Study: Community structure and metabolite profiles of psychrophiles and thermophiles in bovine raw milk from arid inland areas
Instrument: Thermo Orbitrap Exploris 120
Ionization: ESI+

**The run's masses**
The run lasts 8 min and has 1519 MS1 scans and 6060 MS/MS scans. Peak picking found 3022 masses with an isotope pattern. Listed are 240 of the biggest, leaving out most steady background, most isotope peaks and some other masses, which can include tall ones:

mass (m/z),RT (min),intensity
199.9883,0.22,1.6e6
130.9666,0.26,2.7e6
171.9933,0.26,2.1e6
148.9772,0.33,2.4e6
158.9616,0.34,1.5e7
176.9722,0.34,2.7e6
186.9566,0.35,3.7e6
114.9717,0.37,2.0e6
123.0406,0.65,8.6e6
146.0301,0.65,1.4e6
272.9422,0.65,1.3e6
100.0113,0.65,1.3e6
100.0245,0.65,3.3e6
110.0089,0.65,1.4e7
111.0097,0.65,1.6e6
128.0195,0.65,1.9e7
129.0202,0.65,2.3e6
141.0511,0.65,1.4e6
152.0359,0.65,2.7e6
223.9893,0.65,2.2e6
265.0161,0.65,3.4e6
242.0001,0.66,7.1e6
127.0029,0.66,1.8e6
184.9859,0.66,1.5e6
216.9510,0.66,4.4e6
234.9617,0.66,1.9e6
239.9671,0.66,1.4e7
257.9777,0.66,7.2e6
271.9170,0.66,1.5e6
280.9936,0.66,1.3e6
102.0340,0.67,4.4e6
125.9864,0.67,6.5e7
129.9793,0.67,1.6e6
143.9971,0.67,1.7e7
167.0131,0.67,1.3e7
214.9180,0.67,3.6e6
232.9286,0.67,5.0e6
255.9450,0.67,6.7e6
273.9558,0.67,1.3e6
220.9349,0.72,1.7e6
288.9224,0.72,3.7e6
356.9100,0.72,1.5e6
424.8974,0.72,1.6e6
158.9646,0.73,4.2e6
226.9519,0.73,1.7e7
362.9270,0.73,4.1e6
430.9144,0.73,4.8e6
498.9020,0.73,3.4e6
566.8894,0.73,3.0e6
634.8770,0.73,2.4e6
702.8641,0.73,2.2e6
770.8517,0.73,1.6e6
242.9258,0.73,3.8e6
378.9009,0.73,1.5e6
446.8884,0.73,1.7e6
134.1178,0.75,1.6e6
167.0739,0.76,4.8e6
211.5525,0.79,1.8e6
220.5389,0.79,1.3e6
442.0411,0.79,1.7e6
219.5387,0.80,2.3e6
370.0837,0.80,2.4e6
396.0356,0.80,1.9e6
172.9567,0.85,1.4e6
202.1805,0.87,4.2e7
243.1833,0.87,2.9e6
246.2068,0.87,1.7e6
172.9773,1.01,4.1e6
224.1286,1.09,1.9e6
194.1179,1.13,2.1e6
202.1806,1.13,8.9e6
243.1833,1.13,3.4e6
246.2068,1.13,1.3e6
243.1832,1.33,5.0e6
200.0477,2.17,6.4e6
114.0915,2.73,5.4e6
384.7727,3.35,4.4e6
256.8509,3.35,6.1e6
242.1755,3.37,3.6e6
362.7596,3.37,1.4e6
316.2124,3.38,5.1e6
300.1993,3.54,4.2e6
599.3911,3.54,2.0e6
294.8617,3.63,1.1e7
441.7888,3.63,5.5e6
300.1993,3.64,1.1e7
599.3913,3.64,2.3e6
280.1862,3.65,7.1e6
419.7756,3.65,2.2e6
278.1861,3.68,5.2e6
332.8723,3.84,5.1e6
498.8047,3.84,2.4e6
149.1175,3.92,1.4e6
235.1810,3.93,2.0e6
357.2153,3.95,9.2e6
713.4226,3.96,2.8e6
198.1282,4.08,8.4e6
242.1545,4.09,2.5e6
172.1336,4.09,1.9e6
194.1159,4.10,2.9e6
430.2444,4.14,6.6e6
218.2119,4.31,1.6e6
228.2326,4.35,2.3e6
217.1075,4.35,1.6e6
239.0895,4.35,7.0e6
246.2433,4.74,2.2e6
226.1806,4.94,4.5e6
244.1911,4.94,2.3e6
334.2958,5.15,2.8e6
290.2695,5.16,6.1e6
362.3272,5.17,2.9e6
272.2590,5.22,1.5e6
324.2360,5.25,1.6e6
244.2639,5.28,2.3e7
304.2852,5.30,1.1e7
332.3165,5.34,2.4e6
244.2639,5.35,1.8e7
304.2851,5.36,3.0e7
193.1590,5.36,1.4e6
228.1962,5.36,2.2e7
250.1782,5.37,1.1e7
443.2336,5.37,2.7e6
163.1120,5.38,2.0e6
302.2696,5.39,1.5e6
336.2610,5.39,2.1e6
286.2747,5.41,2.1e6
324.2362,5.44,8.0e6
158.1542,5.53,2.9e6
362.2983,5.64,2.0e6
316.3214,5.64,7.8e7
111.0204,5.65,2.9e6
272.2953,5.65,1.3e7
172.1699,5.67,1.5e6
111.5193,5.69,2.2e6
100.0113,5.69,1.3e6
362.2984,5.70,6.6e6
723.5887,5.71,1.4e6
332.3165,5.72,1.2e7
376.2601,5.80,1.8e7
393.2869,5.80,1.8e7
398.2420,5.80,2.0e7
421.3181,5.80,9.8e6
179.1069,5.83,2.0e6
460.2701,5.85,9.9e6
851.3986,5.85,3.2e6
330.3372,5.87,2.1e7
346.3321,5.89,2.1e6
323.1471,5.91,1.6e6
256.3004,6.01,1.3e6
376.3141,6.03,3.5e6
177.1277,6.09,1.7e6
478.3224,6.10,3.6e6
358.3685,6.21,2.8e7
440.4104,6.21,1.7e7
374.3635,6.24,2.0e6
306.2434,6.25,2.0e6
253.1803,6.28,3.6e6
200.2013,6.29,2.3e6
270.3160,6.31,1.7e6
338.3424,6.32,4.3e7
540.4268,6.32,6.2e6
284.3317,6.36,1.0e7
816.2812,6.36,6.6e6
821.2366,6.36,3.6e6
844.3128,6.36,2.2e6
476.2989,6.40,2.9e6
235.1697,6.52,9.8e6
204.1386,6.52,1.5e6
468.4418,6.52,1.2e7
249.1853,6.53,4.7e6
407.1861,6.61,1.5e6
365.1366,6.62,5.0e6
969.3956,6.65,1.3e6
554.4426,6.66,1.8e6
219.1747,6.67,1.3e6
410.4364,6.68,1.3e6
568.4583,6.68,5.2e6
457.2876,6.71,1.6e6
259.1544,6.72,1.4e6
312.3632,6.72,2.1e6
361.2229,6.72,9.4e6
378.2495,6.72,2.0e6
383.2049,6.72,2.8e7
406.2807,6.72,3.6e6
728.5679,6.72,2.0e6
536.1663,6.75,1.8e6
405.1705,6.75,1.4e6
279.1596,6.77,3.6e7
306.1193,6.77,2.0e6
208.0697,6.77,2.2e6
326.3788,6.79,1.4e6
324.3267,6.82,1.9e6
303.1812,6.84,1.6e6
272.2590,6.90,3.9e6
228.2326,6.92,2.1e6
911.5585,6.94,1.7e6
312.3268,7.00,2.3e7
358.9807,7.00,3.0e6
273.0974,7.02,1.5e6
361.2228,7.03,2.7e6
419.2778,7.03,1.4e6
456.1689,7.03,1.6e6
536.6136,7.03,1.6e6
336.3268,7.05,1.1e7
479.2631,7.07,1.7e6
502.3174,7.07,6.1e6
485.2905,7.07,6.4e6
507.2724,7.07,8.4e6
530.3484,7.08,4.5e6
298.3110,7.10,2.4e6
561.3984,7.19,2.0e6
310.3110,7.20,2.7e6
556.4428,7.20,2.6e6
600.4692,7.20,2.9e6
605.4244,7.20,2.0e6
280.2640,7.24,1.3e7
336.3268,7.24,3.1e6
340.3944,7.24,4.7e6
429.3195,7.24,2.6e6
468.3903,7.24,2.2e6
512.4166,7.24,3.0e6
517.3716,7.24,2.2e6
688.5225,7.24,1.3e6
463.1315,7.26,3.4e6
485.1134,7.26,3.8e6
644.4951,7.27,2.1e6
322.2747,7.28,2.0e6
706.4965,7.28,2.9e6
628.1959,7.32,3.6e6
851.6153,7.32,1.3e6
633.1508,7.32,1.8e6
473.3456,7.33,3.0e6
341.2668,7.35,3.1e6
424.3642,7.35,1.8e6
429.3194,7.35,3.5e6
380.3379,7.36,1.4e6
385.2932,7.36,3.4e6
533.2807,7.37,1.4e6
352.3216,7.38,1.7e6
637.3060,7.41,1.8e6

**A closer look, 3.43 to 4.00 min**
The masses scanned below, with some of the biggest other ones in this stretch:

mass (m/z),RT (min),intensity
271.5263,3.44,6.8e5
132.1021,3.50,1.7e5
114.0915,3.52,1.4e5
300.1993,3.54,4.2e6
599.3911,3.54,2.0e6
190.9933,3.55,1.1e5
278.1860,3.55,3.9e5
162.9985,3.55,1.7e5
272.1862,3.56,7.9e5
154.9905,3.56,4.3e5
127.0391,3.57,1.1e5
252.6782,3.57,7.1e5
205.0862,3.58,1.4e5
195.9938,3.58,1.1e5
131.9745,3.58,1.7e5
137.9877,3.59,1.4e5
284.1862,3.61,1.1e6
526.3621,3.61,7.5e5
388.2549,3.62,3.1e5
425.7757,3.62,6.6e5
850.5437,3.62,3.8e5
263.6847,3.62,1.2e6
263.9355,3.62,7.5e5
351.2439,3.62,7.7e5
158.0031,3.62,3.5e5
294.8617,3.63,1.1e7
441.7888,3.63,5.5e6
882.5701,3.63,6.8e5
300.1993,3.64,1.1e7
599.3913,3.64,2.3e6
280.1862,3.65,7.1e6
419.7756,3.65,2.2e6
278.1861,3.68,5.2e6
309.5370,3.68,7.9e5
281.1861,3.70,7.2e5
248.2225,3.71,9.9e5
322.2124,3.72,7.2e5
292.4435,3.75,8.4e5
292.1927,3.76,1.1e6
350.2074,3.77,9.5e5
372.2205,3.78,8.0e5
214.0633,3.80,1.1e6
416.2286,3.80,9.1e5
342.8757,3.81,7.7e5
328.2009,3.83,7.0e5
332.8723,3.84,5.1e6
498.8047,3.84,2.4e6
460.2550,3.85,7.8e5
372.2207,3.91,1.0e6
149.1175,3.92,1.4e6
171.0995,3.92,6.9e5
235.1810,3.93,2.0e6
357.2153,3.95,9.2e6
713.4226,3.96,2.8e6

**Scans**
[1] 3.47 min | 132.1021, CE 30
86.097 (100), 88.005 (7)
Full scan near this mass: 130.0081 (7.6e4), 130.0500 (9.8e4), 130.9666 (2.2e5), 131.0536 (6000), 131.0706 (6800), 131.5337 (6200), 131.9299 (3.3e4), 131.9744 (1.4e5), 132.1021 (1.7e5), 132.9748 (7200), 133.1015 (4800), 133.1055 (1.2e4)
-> Tentatively Leucine, CC(C)CC(N)C(=O)O or a related isomer (C6H13NO2, [M+H]+). Estimated probability 0.61. Class: Carboxylic acids and derivatives. The spectrum may be mixed.
Fragment ions: 86.097 = C5H12N+

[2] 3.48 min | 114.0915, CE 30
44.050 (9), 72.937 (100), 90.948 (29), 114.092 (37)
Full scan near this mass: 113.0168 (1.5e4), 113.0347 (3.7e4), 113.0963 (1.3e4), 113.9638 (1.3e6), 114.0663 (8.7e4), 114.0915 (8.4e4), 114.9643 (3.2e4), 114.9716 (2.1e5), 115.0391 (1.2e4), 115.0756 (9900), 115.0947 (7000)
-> Ion formula probably C6H12NO+. Some main peaks are unassigned, so the spectrum may be mixed. The spectrum may be mixed.

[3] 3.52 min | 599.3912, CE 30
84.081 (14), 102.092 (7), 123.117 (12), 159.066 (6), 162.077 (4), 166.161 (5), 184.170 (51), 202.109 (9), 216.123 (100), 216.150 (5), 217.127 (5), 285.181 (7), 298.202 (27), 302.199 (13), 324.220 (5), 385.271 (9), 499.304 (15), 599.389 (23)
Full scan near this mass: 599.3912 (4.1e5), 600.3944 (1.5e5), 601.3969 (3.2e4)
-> Formula candidates: C31H55N2O9+, score 0.59. Assuming C31H55N2O9+: fragments: 499.304 C25H43N2O8+, 385.271 C20H37N2O5+, 298.202 C16H28NO4+, 285.181 C14H25N2O4+, 216.123 C10H18NO4+, 202.109 C9H16NO4+, 184.170 C11H22NO+, 162.077 C6H12NO4+, 159.066 C7H11O4+, 123.117 C9H15+, 102.092 C5H12NO+, 84.081 C5H10N+.

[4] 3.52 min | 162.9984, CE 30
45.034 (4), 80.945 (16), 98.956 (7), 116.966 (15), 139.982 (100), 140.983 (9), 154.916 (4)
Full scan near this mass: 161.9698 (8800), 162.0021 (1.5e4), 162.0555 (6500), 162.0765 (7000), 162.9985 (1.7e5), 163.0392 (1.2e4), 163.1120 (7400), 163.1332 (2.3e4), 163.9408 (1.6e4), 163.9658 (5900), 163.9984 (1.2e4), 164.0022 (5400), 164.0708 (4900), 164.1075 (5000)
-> Reads as inorganic or metal-containing ion. Estimated probability 0.80.

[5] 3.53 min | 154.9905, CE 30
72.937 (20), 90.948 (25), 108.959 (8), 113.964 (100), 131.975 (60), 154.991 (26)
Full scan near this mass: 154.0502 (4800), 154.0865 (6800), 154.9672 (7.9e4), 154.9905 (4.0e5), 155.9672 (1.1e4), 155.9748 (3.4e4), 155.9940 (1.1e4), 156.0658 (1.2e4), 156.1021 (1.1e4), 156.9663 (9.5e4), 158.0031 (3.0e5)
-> Reads as inorganic or metal-containing ion. Estimated probability 0.80.

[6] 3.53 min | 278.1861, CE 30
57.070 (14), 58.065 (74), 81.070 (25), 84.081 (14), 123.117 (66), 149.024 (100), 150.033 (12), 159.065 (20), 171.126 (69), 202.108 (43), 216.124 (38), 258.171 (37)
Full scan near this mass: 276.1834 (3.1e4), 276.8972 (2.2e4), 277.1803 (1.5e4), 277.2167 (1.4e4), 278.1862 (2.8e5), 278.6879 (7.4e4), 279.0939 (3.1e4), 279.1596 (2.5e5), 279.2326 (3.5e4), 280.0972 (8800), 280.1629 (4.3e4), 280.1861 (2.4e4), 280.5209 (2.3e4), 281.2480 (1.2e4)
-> Low-mass fragments fit 123.117 C9H15+, 84.081 C5H10N+, 81.070 C6H9+, 58.065 C3H8N+, 57.070 C4H9+.

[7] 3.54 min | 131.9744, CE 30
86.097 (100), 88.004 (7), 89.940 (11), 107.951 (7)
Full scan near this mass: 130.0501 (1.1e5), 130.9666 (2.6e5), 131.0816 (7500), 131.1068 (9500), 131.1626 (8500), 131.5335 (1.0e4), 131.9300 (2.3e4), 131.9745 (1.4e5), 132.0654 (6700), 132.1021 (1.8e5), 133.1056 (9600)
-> Reads as iron adduct ion (FeC2H6NO2+). This scan alone may not settle the call. Estimated probability 0.95. The spectrum may be mixed.

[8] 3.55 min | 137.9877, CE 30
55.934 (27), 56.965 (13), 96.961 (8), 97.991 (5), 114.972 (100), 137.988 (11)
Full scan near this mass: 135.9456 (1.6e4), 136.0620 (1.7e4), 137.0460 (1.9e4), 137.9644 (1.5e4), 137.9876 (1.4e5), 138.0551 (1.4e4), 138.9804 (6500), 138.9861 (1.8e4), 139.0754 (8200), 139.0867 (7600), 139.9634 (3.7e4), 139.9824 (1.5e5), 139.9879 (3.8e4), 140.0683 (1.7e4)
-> Reads as inorganic or metal-containing ion. Estimated probability 0.80.

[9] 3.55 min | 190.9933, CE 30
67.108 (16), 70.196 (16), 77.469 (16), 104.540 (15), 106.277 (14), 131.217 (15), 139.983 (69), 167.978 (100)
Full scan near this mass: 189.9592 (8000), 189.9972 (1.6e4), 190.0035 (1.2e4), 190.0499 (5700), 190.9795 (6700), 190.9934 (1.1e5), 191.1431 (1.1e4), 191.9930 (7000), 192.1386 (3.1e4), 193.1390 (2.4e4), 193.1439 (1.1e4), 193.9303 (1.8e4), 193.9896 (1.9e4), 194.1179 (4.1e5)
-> Reads as inorganic or metal-containing ion. This scan alone may not settle the call. Estimated probability 0.78.

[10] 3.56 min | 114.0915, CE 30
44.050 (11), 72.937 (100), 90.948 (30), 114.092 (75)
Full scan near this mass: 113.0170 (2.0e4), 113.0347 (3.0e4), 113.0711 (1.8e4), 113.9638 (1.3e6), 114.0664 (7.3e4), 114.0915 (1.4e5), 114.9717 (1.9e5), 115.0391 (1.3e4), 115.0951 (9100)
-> Likely formula C6H11NO ([M+H]+, ion C6H12NO+). The spectrum may be mixed.

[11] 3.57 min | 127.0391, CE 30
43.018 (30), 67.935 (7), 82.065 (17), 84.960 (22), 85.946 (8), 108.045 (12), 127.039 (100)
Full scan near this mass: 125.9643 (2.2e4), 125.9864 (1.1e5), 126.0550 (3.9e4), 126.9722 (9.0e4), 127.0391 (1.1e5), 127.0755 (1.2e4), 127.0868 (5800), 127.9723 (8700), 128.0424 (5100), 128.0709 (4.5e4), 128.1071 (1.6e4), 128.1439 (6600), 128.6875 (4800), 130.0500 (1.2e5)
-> Ion formula C6H7O3+; adduct and structure open.

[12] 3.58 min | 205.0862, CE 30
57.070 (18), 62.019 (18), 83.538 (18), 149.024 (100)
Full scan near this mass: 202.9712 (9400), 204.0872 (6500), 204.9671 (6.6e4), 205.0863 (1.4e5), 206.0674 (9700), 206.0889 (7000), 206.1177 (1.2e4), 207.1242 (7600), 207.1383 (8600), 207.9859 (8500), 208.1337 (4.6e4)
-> Ion formula C12H13O3+; adduct and structure open. Estimated probability 0.95.
Fragment ions: 57.070 = C4H9+; 149.024 = C8H5O3+

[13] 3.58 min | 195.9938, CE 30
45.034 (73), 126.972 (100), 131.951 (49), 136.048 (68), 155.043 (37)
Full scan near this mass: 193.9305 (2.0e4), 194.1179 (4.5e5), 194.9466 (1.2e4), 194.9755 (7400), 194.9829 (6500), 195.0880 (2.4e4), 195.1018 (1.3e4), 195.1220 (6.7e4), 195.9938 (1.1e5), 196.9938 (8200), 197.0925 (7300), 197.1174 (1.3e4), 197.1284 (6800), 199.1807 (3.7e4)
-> Reads as inorganic or metal-containing ion. This scan alone may not settle the call. Estimated probability 0.78.

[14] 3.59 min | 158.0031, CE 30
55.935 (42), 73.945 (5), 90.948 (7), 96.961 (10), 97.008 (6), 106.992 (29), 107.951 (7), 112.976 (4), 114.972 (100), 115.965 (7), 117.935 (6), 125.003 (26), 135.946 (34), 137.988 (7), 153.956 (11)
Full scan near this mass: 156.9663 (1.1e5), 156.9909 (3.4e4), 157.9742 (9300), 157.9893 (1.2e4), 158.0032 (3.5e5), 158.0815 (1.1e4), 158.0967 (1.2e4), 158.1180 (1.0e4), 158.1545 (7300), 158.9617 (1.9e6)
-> Reads as inorganic or metal-containing ion. Estimated probability 0.80.

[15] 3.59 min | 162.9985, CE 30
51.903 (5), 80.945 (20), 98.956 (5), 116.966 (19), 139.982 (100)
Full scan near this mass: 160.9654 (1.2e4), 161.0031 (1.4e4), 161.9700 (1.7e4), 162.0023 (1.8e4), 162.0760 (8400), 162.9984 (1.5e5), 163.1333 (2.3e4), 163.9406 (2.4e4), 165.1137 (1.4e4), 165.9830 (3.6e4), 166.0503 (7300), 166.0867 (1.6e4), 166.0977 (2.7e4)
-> Reads as inorganic or metal-containing ion. Estimated probability 0.80.

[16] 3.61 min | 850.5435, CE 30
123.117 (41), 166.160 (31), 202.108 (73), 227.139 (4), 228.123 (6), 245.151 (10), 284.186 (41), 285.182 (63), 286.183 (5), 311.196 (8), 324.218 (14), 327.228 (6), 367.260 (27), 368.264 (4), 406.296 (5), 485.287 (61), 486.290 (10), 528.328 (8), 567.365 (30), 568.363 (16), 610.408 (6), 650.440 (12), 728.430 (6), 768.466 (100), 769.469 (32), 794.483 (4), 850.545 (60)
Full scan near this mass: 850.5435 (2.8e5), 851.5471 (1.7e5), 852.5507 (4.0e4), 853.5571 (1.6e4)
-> Low-mass fragments fit 166.160 C11H20N+, 123.117 C9H15+.

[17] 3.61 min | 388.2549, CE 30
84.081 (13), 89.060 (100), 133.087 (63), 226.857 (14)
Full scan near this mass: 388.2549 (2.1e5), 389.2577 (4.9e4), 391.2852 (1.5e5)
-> Likely Octaethylene glycol, OCCOCCOCCOCCOCCOCCOCCOCCO (C16H34O9, [M+NH4]+). Estimated probability 0.89.
Fragment ions: 89.060 = C4H9O2+; 133.087 = C6H13O3+
Chance of each structure for C16H34O9 [M+NH4]+: Octaethylene glycol, OCCOCCOCCOCCOCCOCCOCCOCCO, p=0.89; none of these, p=0.11

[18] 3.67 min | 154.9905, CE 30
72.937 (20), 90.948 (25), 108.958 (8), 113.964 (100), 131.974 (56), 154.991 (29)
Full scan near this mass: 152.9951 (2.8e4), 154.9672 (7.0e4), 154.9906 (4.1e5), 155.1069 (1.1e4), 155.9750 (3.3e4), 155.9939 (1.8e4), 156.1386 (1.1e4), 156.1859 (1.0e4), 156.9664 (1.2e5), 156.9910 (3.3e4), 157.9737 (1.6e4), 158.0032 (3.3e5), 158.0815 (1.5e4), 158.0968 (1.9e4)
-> Reads as inorganic or metal-containing ion. Estimated probability 0.80.

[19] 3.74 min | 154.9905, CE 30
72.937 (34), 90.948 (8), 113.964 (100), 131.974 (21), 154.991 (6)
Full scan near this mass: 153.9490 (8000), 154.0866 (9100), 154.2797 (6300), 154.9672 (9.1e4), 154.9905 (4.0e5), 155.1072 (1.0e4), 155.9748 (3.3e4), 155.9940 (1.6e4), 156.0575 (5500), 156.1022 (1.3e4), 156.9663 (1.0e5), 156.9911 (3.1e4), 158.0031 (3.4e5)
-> Reads as inorganic or metal-containing ion. Estimated probability 0.80.

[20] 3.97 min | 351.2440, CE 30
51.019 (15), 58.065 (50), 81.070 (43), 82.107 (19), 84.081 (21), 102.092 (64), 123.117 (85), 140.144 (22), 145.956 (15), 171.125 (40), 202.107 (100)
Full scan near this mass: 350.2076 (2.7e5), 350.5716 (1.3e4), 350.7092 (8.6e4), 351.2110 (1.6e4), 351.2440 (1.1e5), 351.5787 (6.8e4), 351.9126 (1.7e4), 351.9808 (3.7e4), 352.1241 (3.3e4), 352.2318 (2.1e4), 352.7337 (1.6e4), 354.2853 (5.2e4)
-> Low-mass fragments fit 123.117 C9H15+, 102.092 C5H12NO+, 84.081 C5H10N+, 81.070 C6H9+, 58.065 C3H8N+. Commonly read as 84.081 (lysine or pipecolate immonium), though other structures fit. The spectrum may be mixed.

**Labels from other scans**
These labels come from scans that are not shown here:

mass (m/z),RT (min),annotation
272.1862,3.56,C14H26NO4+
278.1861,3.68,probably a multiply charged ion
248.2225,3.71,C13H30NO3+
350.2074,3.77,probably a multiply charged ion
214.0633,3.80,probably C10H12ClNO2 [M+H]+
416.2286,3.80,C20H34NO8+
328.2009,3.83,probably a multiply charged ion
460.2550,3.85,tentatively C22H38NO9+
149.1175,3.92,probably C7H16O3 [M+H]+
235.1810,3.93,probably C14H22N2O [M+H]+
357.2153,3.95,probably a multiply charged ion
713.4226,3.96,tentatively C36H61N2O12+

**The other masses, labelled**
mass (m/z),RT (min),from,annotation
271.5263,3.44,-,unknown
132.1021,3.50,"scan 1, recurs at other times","tentatively Leucine or an isomer, C6H13NO2 [M+H]+ (the spectrum may be mixed) (perhaps background, or a peak's tail)"
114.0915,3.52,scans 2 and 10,probably C6H11NO [M+H]+ (the spectrum may be mixed)
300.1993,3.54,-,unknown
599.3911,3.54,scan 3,unknown
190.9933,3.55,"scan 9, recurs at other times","probably an inorganic or metal-containing ion (perhaps background, or a peak's tail)"
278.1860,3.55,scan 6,unknown
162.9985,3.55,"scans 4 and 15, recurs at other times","probably an inorganic or metal-containing ion (perhaps background, or a peak's tail)"
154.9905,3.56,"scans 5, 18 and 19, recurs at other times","probably an inorganic or metal-containing ion (perhaps background, or a peak's tail)"
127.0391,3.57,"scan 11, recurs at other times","probably C6H7O3+ (perhaps background, or a peak's tail)"
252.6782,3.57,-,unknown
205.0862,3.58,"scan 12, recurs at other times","C12H13O3+ (perhaps background, or a peak's tail)"
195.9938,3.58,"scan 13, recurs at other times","probably an inorganic or metal-containing ion (perhaps background, or a peak's tail)"
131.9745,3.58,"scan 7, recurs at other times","probably an iron adduct ion (perhaps background, or a peak's tail)"
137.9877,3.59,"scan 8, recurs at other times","probably an inorganic or metal-containing ion (perhaps background, or a peak's tail)"
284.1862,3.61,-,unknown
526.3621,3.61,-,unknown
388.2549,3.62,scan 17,"likely Octaethylene glycol, C16H34O9 [M+NH4]+, usually a lab contaminant"
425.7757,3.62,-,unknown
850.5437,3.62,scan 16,unknown
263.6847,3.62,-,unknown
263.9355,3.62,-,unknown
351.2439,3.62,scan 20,unknown
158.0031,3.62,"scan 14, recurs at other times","probably an inorganic or metal-containing ion (perhaps background, or a peak's tail)"
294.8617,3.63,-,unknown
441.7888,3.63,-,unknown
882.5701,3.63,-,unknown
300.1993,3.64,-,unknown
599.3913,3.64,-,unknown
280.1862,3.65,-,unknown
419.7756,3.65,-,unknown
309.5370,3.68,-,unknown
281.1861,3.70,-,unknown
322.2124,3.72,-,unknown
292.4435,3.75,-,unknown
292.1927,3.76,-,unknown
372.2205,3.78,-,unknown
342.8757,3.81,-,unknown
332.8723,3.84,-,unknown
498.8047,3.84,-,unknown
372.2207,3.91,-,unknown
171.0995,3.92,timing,probably [M+Na]+ of the molecule that gives 149.1175 (C7H16O3)

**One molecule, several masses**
- At 3.92 min, 2 masses probably come from one molecule, C7H16O3: 149.1175 [M+H]+ and 171.0995 [M+Na]+.